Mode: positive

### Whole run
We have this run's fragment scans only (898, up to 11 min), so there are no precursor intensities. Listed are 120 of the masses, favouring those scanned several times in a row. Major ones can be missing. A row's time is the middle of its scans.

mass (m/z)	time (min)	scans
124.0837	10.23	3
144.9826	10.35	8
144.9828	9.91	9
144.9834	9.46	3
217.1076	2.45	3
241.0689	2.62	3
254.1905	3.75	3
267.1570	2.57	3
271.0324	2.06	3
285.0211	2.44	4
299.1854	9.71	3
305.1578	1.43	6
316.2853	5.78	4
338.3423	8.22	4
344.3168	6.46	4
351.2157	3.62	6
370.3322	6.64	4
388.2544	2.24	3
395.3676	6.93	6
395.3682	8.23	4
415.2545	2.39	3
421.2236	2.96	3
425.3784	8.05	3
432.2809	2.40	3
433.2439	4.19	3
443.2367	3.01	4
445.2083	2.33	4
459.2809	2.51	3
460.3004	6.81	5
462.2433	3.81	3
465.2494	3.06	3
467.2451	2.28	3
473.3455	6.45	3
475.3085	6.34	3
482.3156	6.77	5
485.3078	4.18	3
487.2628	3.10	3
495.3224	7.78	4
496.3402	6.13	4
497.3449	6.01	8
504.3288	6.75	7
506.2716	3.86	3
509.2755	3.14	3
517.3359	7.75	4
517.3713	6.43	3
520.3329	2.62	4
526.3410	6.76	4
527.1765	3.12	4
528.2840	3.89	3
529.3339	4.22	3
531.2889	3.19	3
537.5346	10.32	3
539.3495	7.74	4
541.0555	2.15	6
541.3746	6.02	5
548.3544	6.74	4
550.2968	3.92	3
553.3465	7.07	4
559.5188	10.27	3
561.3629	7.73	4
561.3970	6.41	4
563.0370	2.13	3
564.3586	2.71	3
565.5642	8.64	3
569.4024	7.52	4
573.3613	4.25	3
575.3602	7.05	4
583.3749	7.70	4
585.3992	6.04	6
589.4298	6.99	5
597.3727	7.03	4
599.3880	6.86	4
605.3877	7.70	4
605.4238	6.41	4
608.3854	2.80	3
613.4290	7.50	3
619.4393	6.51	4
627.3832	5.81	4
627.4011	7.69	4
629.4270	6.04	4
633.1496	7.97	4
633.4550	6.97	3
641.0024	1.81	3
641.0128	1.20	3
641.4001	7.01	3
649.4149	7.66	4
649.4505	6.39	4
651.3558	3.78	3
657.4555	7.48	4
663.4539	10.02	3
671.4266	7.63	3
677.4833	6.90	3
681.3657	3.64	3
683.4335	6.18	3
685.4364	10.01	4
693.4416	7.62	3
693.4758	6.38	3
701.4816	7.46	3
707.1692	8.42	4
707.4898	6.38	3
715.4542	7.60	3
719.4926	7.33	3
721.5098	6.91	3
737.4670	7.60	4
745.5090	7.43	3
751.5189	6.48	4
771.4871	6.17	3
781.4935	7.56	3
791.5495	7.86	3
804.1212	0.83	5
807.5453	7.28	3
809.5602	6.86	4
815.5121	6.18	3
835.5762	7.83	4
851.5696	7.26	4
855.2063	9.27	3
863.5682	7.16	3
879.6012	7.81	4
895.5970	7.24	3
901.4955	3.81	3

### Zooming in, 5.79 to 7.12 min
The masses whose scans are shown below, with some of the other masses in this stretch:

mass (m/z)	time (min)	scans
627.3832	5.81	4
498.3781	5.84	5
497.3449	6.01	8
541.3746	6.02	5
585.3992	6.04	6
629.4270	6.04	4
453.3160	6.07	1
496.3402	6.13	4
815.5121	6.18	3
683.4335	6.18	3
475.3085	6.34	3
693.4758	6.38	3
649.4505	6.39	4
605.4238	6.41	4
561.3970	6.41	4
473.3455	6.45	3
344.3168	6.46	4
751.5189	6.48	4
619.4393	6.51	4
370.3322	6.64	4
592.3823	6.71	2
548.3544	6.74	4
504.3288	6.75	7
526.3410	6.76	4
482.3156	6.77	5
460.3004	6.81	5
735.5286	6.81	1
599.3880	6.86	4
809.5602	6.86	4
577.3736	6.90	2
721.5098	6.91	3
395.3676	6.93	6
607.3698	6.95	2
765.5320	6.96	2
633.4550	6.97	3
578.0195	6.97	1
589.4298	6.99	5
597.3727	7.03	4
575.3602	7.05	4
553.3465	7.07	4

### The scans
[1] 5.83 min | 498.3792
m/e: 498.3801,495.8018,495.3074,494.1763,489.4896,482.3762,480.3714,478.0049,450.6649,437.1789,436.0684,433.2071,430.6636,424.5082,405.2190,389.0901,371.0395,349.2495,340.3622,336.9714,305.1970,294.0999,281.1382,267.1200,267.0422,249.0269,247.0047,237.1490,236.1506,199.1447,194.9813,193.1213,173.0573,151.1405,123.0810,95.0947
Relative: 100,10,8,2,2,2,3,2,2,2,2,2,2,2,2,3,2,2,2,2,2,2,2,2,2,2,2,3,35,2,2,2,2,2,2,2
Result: Ion formula probably C28H52NO6+.

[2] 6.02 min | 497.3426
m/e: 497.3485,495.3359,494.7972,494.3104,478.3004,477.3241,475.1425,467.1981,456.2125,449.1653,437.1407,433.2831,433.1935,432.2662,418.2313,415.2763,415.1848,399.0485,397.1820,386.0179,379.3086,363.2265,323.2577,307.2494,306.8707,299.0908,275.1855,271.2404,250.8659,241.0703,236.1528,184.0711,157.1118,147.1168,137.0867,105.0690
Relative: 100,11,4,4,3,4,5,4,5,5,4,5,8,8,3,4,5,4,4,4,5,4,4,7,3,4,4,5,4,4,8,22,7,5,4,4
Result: Fragments with one fitting formula: 147.1168 C11H15+, 105.0690 C8H9+.

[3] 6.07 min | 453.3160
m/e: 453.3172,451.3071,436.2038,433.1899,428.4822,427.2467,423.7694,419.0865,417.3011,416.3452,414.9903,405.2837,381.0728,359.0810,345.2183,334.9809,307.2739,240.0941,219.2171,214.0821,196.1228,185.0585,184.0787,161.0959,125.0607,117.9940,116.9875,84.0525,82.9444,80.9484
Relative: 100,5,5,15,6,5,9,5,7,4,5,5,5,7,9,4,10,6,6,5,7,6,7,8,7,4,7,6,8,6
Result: Ion formula probably C24H46NaO6+. A better scan would help confirm this.

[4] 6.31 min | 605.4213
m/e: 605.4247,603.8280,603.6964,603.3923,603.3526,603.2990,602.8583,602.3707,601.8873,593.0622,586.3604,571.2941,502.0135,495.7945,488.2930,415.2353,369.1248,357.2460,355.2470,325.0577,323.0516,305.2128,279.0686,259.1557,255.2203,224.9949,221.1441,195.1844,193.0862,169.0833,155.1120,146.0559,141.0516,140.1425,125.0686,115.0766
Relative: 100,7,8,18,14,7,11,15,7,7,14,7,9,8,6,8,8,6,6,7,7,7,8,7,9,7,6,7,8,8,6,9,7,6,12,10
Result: Ion formula probably C30H62NaO10+. A better scan would help confirm this.

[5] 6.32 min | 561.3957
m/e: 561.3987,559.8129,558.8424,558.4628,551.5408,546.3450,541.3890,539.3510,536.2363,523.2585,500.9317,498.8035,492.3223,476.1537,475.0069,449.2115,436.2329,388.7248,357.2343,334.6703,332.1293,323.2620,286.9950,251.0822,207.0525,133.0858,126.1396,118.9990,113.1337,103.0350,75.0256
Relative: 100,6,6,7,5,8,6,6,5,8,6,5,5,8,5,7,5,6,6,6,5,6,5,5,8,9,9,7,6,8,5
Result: Ion formula probably C28H58NaO9+. A better scan would help confirm this.

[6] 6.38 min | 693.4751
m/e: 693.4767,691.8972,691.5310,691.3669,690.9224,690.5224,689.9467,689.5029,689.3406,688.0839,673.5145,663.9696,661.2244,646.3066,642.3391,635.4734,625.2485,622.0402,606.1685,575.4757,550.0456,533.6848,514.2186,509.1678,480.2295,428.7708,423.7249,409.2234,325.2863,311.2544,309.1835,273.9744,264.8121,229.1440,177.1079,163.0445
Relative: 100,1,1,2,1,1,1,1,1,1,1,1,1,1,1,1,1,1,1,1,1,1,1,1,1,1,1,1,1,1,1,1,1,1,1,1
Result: Ion formula C34H70NaO12+; adduct and structure open. Another ion of the same compound would help confirm this.

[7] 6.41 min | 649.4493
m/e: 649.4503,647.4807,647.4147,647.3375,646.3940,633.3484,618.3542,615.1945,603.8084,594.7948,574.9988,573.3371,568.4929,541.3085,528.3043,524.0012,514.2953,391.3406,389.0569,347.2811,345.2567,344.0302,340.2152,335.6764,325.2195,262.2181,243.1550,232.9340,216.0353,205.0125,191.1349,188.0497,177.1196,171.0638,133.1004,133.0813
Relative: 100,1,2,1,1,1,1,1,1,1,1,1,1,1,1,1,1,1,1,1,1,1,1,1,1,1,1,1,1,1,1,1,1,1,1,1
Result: Ion formula probably C32H66NaO11+. Another ion of the same compound would help confirm this.

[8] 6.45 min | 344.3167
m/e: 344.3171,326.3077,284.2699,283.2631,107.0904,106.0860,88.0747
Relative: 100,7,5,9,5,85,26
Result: Likely N,N-bis(2-hydroxyethyl)hexadecanamide, CCCCCCCCCCCCCCCC(=O)N(CCO)CCO or a close isomer (C20H41NO3, [M+H]+). (p = 0.78). Likely class: Fatty Acyls.
Annotated peaks: 344.3171 C20H42NO3+ (precursor); 283.2631 C18H35O2+ (loss of C2H7NO); 106.0860 C4H12NO2+; 88.0747 C4H10NO+

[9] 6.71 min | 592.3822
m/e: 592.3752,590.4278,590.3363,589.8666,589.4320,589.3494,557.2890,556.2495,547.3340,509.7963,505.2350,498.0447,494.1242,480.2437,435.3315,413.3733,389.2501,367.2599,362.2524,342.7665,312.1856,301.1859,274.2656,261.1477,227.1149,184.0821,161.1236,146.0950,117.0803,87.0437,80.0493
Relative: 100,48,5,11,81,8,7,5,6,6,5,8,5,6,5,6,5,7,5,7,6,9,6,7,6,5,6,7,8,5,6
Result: Fragments with one fitting formula: 87.0437 C4H7O2+, 80.0493 C5H6N+.

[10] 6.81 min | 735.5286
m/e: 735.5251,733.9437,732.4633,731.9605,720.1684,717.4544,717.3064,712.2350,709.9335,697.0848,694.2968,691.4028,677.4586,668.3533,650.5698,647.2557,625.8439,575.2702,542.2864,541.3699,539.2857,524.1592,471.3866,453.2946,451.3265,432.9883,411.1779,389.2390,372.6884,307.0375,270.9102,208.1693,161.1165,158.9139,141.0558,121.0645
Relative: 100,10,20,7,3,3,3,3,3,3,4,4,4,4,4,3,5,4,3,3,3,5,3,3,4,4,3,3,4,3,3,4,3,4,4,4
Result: Fragments with one fitting formula: 121.0645 C8H9O+.

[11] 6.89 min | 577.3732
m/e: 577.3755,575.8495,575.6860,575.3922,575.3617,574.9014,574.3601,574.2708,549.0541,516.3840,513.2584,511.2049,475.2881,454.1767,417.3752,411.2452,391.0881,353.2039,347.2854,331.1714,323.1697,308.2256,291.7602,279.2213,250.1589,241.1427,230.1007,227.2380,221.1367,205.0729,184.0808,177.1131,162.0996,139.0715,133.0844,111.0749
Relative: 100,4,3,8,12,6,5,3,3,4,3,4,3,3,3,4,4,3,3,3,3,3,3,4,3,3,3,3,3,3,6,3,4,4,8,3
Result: Ion formula probably C33H53O8+. A better scan would help confirm this.

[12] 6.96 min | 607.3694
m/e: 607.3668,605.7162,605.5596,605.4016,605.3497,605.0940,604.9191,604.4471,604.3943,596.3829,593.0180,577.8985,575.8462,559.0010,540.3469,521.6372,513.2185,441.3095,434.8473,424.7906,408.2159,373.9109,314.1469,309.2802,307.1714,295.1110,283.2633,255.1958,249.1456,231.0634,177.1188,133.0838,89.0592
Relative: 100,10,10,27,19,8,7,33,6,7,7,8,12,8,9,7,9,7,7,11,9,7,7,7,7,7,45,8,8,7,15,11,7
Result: Losses from the precursor: C12H20O10 to 283.2633. Fragments with one fitting formula: 89.0592 C4H9O2+.

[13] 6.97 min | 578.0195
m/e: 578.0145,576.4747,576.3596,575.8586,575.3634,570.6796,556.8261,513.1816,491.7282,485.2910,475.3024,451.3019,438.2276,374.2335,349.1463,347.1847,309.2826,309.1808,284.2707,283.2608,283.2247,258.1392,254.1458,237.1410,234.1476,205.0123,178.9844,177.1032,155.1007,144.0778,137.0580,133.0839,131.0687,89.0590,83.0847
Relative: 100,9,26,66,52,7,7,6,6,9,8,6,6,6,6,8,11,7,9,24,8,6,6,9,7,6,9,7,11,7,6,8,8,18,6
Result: Fragments with one fitting formula: 89.0590 C4H9O2+, 83.0847 C6H11+.

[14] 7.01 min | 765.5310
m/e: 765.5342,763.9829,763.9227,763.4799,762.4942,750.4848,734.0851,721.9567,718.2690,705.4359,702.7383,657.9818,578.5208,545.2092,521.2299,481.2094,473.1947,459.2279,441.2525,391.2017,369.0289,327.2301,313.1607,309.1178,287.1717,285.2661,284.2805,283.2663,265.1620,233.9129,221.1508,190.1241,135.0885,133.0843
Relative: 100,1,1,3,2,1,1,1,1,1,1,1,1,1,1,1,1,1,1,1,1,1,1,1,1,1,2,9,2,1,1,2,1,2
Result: Ion formula probably C38H78NaO13+. Another ion of the same compound would help confirm this.

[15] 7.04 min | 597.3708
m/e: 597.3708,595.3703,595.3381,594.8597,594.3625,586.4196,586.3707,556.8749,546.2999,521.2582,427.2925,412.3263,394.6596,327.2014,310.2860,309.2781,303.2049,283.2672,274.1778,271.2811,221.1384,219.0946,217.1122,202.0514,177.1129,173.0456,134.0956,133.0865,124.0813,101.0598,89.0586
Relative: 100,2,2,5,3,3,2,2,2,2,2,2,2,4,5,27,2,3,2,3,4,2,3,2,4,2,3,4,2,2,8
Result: Fragments with one fitting formula: 134.0956 C9H12N+, 101.0598 C5H9O2+.

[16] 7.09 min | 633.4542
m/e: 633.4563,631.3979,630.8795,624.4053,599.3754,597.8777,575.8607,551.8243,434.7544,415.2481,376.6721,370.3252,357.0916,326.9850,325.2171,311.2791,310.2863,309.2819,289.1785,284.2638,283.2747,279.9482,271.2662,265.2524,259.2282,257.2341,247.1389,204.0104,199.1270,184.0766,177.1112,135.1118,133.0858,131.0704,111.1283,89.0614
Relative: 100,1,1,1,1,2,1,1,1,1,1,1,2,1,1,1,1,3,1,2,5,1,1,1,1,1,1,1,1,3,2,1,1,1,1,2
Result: Fragments with one fitting formula: 135.1118 C5H15N2O2+, 133.0858 C6H13O3+, 131.0704 C6H11O3+.

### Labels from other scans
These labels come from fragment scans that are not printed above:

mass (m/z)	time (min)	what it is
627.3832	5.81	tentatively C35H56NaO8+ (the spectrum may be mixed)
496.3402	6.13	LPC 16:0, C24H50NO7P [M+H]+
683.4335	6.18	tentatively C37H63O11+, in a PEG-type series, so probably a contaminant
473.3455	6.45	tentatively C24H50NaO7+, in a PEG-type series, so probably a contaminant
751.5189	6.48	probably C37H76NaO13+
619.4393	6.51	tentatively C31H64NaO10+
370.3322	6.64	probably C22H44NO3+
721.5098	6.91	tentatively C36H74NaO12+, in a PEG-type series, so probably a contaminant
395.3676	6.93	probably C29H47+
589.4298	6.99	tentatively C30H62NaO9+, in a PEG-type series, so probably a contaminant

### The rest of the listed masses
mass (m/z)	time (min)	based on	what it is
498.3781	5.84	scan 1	tentatively C28H52NO6+
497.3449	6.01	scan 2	unlabelled
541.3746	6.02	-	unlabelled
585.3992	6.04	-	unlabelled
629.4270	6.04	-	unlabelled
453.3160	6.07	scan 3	tentatively C24H46NaO6+
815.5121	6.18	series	probably an ethoxylated polymer, in a series with steps of C2H4O
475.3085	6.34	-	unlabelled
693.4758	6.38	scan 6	probably C34H70NaO12+, in a PEG-type series, so probably a contaminant
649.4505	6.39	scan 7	tentatively C32H66NaO11+, in a PEG-type series, so probably a contaminant
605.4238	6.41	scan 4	tentatively C30H62NaO10+, in a PEG-type series, so probably a contaminant
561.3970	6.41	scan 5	tentatively C28H58NaO9+, in a PEG-type series, so probably a contaminant
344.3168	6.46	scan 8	likely N,N-bis(2-hydroxyethyl)hexadecanamide or an isomer, C20H41NO3 [M+H]+, usually a lab contaminant
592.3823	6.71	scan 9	unlabelled
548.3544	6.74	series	probably an ethoxylated polymer, in a series with steps of C2H4O
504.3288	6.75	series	probably an ethoxylated polymer, in a series with steps of C2H4O
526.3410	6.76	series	probably an ethoxylated polymer, in a series with steps of C2H4O
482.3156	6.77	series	probably an ethoxylated polymer, in a series with steps of C2H4O
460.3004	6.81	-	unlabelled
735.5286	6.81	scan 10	unlabelled
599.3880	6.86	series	probably an ethoxylated polymer, in a series with steps of C2H4O
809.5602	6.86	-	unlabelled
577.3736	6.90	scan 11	tentatively C33H53O8+, in a PEG-type series, so probably a contaminant
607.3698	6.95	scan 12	unlabelled
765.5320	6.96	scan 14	tentatively C38H78NaO13+
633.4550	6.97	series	probably an ethoxylated polymer, in a series with steps of C2H4O
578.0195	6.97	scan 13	unlabelled
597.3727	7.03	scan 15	unlabelled
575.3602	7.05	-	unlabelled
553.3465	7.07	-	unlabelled